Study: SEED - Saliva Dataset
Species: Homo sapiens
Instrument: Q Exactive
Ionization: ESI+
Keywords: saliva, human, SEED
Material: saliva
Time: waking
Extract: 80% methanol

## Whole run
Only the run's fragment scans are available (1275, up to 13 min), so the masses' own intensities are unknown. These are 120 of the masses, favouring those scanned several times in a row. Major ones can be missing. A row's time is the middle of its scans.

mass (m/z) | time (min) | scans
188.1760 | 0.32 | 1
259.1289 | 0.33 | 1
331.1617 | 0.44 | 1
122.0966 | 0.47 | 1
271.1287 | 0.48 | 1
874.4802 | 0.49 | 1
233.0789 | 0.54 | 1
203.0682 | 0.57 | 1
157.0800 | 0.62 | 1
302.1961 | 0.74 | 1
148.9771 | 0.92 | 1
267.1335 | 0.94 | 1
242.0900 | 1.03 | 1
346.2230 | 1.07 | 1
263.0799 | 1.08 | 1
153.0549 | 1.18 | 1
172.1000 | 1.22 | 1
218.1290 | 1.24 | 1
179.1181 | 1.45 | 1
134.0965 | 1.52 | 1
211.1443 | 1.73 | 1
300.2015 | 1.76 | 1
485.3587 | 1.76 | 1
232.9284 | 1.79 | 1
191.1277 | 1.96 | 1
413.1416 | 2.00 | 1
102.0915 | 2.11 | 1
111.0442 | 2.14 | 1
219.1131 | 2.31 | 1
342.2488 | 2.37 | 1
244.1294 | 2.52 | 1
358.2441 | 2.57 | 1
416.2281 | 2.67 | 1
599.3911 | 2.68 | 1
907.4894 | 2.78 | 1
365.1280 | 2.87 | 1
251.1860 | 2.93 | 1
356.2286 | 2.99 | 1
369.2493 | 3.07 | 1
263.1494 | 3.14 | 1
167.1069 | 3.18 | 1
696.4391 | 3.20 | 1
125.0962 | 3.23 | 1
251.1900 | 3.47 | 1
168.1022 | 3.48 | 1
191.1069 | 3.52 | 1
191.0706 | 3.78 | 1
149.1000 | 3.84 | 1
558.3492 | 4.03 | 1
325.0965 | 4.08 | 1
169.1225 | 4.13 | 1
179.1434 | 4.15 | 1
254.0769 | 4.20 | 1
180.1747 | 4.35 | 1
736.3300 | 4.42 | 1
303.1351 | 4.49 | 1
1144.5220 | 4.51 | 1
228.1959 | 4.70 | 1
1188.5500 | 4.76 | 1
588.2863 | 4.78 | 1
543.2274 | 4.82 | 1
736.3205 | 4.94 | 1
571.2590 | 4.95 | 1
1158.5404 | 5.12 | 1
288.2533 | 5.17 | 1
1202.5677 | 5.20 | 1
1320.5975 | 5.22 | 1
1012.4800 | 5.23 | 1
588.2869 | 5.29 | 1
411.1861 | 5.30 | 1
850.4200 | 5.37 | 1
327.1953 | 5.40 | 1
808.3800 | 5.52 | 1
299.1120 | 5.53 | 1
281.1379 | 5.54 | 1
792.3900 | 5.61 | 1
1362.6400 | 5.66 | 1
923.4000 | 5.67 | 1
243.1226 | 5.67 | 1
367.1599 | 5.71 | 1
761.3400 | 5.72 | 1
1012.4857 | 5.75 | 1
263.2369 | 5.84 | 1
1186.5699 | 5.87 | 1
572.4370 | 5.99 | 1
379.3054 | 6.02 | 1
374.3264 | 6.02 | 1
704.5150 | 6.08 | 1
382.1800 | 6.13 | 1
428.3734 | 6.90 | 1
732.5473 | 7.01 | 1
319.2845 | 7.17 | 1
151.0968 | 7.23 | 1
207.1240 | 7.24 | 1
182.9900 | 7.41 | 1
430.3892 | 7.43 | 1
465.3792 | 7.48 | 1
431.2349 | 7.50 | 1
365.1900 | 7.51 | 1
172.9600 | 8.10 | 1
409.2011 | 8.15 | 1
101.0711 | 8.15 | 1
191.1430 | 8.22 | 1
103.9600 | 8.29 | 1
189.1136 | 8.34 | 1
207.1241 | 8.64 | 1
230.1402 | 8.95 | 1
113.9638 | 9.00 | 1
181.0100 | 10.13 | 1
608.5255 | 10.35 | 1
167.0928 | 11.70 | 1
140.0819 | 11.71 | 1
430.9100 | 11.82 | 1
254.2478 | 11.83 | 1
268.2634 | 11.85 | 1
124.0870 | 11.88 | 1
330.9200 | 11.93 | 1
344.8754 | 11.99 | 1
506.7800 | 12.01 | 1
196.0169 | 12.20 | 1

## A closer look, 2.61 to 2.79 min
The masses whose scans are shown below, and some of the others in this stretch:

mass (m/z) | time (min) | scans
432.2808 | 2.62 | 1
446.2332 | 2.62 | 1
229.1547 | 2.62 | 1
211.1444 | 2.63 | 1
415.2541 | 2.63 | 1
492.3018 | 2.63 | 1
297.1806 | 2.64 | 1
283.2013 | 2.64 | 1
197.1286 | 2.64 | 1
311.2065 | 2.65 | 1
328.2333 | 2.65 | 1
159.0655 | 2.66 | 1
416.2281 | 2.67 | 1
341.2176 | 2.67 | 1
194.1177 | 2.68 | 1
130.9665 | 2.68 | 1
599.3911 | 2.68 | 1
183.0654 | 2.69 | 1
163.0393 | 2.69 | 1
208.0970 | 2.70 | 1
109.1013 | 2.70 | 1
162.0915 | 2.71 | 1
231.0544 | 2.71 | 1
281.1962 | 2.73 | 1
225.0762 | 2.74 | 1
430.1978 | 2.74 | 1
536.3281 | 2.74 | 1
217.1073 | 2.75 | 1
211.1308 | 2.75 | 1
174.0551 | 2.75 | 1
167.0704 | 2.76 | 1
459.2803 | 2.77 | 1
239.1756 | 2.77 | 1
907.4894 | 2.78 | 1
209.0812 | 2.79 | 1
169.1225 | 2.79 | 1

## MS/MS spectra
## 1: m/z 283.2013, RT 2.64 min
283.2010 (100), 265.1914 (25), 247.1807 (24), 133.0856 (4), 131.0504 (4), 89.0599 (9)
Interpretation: C15H27N2O3+; most likely C15H26N2O3 as [M+H]+. No structure assigned. This scan alone may not settle the call. (p = 0.78).
Peaks: m/z 247.1807 C15H23N2O+ | m/z 265.1914 C15H25N2O2+ | m/z 283.2010 C15H27N2O3+ precursor
Structure candidates for C15H26N2O3 [M+H]+, most likely first: Cadiamine, OCC1CC(C2CCCC(O)=N2)CN2CCC(O)CC12: 10% | something else: 90%

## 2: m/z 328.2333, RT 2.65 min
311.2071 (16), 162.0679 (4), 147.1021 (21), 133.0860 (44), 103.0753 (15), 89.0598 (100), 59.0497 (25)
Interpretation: [M+NH4]+ of C14H30O7; best candidate, uncertain: COCCOCCOCCOCCOCCOCCOC. (p = 0.60). Class: Organooxygen compounds.
Peaks: m/z 59.0497 C3H7O+ | m/z 89.0598 C4H9O2+ | m/z 103.0753 C5H11O2+ | m/z 133.0860 C6H13O3+ | m/z 147.1021 C7H15O3+ | m/z 311.2071 C14H31O7+
Structure candidates for C14H30O7 [M+NH4]+, most likely first: COCCOCCOCCOCCOCCOCCOC: 60% | something else: 40%

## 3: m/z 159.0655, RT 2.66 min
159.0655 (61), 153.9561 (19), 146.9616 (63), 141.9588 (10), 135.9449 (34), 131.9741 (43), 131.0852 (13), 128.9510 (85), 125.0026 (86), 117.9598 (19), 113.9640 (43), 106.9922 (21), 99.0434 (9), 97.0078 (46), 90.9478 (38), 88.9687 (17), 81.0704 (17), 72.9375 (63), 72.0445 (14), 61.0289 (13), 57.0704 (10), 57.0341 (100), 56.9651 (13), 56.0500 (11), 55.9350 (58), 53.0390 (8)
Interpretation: Ion formula probably C7H11O4+. This scan alone may not settle the call. Some main peaks are unassigned, so the spectrum may be mixed.

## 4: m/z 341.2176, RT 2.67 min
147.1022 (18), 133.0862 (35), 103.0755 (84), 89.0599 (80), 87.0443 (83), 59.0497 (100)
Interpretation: [M+H]+ of C15H32O8; best candidate, uncertain: COCCOCCOCCOCCOCCOCCOCCO. (p = 0.64). Class: Organooxygen compounds.
Peaks: m/z 59.0497 C3H7O+ | m/z 87.0443 C4H7O2+ | m/z 89.0599 C4H9O2+ | m/z 103.0755 C5H11O2+ | m/z 133.0862 C6H13O3+ | m/z 147.1022 C7H15O3+
Structure candidates for C15H32O8 [M+H]+, most likely first: COCCOCCOCCOCCOCCOCCOCCO: 64% | something else: 36%

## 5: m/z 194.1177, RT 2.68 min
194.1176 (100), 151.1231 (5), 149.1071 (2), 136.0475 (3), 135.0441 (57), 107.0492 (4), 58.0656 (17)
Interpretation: [M]+ of C11H16NO2; best candidate, uncertain: (4-carboxyphenyl)methyl-trimethylazanium, C[N+](C)(C)Cc1ccc(C(=O)O)cc1. (p = 0.56).
Peaks: m/z 58.0656 C3H8N+ | m/z 107.0492 C7H7O+ | m/z 135.0441 C8H7O2+ | m/z 194.1176 C11H16NO2+ precursor
Structure candidates for C11H16NO2 [M]+, most likely first: (4-carboxyphenyl)methyl-trimethylazanium, C[N+](C)(C)Cc1ccc(C(=O)O)cc1: 56% | (3-carboxyphenyl)methyl-trimethylazanium, C[N+](C)(C)Cc1cccc(C(=O)O)c1: 6% | something else: 38%

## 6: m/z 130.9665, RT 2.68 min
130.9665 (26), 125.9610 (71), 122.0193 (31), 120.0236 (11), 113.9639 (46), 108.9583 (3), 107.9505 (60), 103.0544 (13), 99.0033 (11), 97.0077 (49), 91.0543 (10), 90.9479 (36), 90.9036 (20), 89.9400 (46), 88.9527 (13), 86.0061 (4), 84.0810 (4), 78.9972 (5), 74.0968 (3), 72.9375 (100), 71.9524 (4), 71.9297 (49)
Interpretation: Reads as iron adduct ion (FeC2H5NO2+). (p = 0.97)

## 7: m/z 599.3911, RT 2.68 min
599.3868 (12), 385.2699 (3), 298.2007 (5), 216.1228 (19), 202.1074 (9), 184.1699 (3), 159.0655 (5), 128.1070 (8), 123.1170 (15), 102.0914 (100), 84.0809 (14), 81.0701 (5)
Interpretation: Tentative formulas, best first: C31H55N2O9+, score 0.50. Assuming C31H55N2O9+: assigned ions: 298.2007 C16H28NO4+, 216.1228 C10H18NO4+, 202.1074 C9H16NO4+, 159.0655 C7H11O4+, 128.1070 C7H14NO+, 123.1170 C9H15+, 102.0914 C5H12NO+, 84.0809 C5H10N+, 81.0701 C6H9+. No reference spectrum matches.

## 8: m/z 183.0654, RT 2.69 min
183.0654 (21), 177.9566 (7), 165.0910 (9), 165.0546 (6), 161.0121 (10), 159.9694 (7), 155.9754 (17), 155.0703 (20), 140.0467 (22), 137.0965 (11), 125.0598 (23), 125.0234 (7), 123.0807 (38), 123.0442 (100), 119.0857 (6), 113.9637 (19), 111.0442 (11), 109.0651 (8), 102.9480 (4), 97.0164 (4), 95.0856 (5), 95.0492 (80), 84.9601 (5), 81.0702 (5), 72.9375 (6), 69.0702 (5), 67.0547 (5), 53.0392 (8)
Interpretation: Level 3: C9H10O4 | [M+H]+ | Syringaldehyde or isomer | C(=O)c1cc(OC)c(O)c(OC)c1. Compound class: Phenols.
Peaks: m/z 53.0392 C4H5+ | m/z 67.0547 C5H7+ | m/z 95.0492 C6H7O+ | m/z 123.0442 C7H7O2+ | m/z 140.0467 C7H8O3+• | m/z 155.0703 C8H11O3+ | m/z 183.0654 C9H11O4+ precursor

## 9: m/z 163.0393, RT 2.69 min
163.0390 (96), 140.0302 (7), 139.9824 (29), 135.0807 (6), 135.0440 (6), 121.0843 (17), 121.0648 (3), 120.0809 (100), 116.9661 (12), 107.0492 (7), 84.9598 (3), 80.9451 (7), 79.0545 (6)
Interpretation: Fragments with one fitting formula: 107.0492 C7H7O+. Formula: undetermined. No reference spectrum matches.

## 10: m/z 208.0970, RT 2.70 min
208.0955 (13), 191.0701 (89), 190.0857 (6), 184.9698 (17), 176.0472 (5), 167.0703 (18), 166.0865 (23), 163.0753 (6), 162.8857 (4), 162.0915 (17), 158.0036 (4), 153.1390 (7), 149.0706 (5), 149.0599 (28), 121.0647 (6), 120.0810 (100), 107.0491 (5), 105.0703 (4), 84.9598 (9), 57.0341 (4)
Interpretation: [M+H]+ of C11H13NO3; best candidate, uncertain: N-acetylphenylalanine, CC(=O)NC(Cc1ccccc1)C(=O)O. (p = 0.66). Class: Carboxylic acids and derivatives.
Peaks: m/z 105.0703 C8H9+ | m/z 107.0491 C7H7O+ | m/z 120.0810 C8H10N+ | m/z 121.0647 C8H9O+ | m/z 149.0599 C9H9O2+ | m/z 162.0915 C10H12NO+ | m/z 163.0753 C10H11O2+ | m/z 166.0865 C9H12NO2+ | m/z 167.0703 C9H11O3+ | m/z 190.0857 C11H12NO2+ | m/z 191.0701 C11H11O3+ | m/z 208.0955 C11H14NO3+ precursor
Structure candidates for C11H13NO3 [M+H]+, most likely first: N-acetylphenylalanine, CC(=O)NC(Cc1ccccc1)C(=O)O: 66% | something else: 34%

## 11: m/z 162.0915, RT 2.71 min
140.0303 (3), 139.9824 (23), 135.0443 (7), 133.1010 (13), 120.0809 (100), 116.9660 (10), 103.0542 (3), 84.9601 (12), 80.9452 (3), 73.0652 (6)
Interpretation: Composition C10H12NO+; not identified further. (p = 1.00).
Peaks: m/z 73.0652 C4H9O+ | m/z 120.0809 C8H10N+

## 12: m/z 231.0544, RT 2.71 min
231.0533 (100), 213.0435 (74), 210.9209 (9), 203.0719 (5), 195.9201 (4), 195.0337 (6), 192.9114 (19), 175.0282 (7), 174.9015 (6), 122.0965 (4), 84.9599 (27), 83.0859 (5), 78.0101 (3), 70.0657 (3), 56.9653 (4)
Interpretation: Precursor loses H2O to 213.0435. Fragments with one fitting formula: 122.0965 C8H12N+, 83.0859 C6H11+. Formula: undetermined. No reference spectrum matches.

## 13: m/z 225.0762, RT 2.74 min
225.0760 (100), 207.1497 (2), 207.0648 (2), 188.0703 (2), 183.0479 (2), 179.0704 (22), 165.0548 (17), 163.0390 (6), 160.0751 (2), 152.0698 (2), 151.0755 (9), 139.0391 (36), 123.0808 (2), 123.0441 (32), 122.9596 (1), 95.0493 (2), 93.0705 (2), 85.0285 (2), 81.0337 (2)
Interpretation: C11H13O5+; most likely C11H12O5 as [M+H]+. No structure assigned. (p = 0.86).
Peaks: m/z 81.0337 C5H5O+ | m/z 85.0285 C4H5O2+ | m/z 93.0705 C7H9+ | m/z 95.0493 C6H7O+ | m/z 123.0441 C7H7O2+ | m/z 123.0808 C8H11O+ | m/z 139.0391 C7H7O3+ | m/z 151.0755 C9H11O2+ | m/z 163.0390 C9H7O3+ | m/z 165.0548 C9H9O3+ | m/z 179.0704 C10H11O3+ | m/z 207.0648 C11H11O4+ | m/z 225.0760 C11H13O5+ precursor

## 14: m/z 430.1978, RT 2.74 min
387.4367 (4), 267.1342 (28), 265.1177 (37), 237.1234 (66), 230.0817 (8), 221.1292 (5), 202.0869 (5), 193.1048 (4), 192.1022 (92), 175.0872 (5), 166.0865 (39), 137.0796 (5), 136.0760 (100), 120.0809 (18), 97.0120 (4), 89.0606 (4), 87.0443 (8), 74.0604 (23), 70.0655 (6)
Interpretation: [M+H]+ of C22H27N3O6; probably Tyr-Thr-Phe, CC(O)C(NC(=O)C(N)Cc1ccc(O)cc1)C(=O)NC(Cc1ccccc1)C(=O)O or a near isomer. (p = 0.76). Class: Carboxylic acids and derivatives.
Peaks: m/z 70.0655 C4H8N+ | m/z 74.0604 C3H8NO+ | m/z 87.0443 C4H7O2+ | m/z 120.0809 C8H10N+ | m/z 136.0760 C8H10NO+ | m/z 166.0865 C9H12NO2+ | m/z 175.0872 C10H11N2O+ | m/z 192.1022 C11H14NO2+ | m/z 202.0869 C12H12NO2+ | m/z 221.1292 C12H17N2O2+ | m/z 230.0817 C13H12NO3+ | m/z 237.1234 C12H17N2O3+ | m/z 265.1177 C13H17N2O4+ | m/z 267.1342 C13H19N2O4+

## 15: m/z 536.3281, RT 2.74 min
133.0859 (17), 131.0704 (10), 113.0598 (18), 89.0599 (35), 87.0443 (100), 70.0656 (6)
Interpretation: C22H50NO13+; most likely C22H46O13 as [M+NH4]+. No structure assigned. (p = 0.84). Class: Organooxygen compounds.
Peaks: m/z 87.0443 C4H7O2+ | m/z 89.0599 C4H9O2+ | m/z 113.0598 C6H9O2+ | m/z 131.0704 C6H11O3+ | m/z 133.0859 C6H13O3+

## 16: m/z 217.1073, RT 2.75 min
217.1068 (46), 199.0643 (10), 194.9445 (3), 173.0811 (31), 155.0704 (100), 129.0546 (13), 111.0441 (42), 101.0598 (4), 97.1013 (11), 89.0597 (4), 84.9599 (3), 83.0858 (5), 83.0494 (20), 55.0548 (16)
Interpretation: C10H17O5+; most likely C10H16O5 as [M+H]+. No structure assigned. (p = 0.86).
Peaks: m/z 55.0548 C4H7+ | m/z 83.0494 C5H7O+ | m/z 83.0858 C6H11+ | m/z 97.1013 C7H13+ | m/z 111.0441 C6H7O2+ | m/z 129.0546 C6H9O3+ | m/z 155.0704 C8H11O3+ | m/z 173.0811 C8H13O4+ | m/z 217.1068 C10H17O5+ precursor

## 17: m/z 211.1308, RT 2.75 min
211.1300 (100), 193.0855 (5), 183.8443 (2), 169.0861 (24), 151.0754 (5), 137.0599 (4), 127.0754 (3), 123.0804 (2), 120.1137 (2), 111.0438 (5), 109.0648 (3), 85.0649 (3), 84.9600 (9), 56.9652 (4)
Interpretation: Composition C10H20NaO3+; not identified further. This ion alone may not settle the call.

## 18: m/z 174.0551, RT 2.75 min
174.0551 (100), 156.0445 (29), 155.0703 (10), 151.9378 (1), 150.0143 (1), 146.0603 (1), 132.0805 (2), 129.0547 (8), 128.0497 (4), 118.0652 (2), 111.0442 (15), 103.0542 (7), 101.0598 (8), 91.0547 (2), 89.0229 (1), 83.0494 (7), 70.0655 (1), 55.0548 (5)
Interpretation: Composition C10H8NO2+; not identified further.

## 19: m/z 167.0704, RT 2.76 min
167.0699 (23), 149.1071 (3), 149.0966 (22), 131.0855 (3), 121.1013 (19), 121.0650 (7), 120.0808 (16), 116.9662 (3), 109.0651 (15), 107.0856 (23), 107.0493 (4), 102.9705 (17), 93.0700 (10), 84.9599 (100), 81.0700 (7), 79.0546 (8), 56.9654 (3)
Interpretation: Fragments with one fitting formula: 121.0650 C8H9O+, 109.0651 C7H9O+, 107.0856 C8H11+, 93.0700 C7H9+, 81.0700 C6H9+, 79.0546 C6H7+. Formula: undetermined. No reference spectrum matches.

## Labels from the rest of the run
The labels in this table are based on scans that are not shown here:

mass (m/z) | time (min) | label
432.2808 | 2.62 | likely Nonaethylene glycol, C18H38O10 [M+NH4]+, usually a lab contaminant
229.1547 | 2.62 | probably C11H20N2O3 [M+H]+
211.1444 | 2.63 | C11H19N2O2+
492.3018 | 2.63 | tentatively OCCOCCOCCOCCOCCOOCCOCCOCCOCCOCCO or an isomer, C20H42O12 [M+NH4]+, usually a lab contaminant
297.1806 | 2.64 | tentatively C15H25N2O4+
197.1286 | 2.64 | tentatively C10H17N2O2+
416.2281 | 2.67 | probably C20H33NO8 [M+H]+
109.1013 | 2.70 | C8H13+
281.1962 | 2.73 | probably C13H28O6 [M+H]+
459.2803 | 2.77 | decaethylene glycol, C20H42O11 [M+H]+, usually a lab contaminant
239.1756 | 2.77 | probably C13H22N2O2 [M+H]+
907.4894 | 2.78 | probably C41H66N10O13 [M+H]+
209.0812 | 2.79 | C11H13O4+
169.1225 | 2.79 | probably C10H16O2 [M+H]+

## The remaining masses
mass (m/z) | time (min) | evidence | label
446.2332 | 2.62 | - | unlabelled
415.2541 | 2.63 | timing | probably [M+H]+ of the molecule that gives 432.2808 (likely Nonaethylene glycol), usually a lab contaminant
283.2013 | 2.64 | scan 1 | probably C15H26N2O3 [M+H]+
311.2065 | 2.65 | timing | probably [M+H]+ of the molecule that gives 328.2333 (tentatively COCCOCCOCCOCCOCCOCCOC), usually a lab contaminant
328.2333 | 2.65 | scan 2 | tentatively COCCOCCOCCOCCOCCOCCOC, C14H30O7 [M+NH4]+, usually a lab contaminant
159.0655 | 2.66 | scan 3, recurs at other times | tentatively C7H11O4+ (the spectrum may be mixed) (perhaps background, or a peak's tail)
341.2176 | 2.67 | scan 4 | tentatively COCCOCCOCCOCCOCCOCCOCCO, C15H32O8 [M+H]+, usually a lab contaminant
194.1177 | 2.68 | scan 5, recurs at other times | tentatively (4-carboxyphenyl)methyl-trimethylazanium, C11H16NO2 [M]+, usually a lab contaminant (perhaps background, or a peak's tail)
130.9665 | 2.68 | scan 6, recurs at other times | probably an iron adduct ion (perhaps background, or a peak's tail)
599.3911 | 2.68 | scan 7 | unlabelled
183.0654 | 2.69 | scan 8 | tentatively Syringaldehyde or an isomer, C9H10O4 [M+H]+
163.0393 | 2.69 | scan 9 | unlabelled
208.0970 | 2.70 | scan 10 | tentatively N-acetylphenylalanine, C11H13NO3 [M+H]+
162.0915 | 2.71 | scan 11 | C10H12NO+
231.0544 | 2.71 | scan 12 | unlabelled
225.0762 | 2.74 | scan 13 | probably C11H12O5 [M+H]+
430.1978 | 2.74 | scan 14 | likely Tyr-Thr-Phe or an isomer, C22H27N3O6 [M+H]+
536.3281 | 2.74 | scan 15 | probably C22H46O13 [M+NH4]+, in a PEG-type series, so probably a contaminant
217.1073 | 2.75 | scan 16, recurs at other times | probably C10H16O5 [M+H]+ (perhaps background, or a peak's tail)
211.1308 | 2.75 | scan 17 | probably C10H20NaO3+
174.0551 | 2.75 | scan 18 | probably C10H8NO2+
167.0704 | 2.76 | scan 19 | unlabelled

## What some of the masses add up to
- At 2.62 min, 2 masses probably come from one molecule, likely Nonaethylene glycol (C18H38O10), usually a lab contaminant: 432.2808 [M+NH4]+ and 415.2541 [M+H]+.
- At 2.65 min, 2 masses probably come from one molecule, tentatively COCCOCCOCCOCCOCCOCCOC (C14H30O7), usually a lab contaminant: 328.2333 [M+NH4]+ and 311.2065 [M+H]+.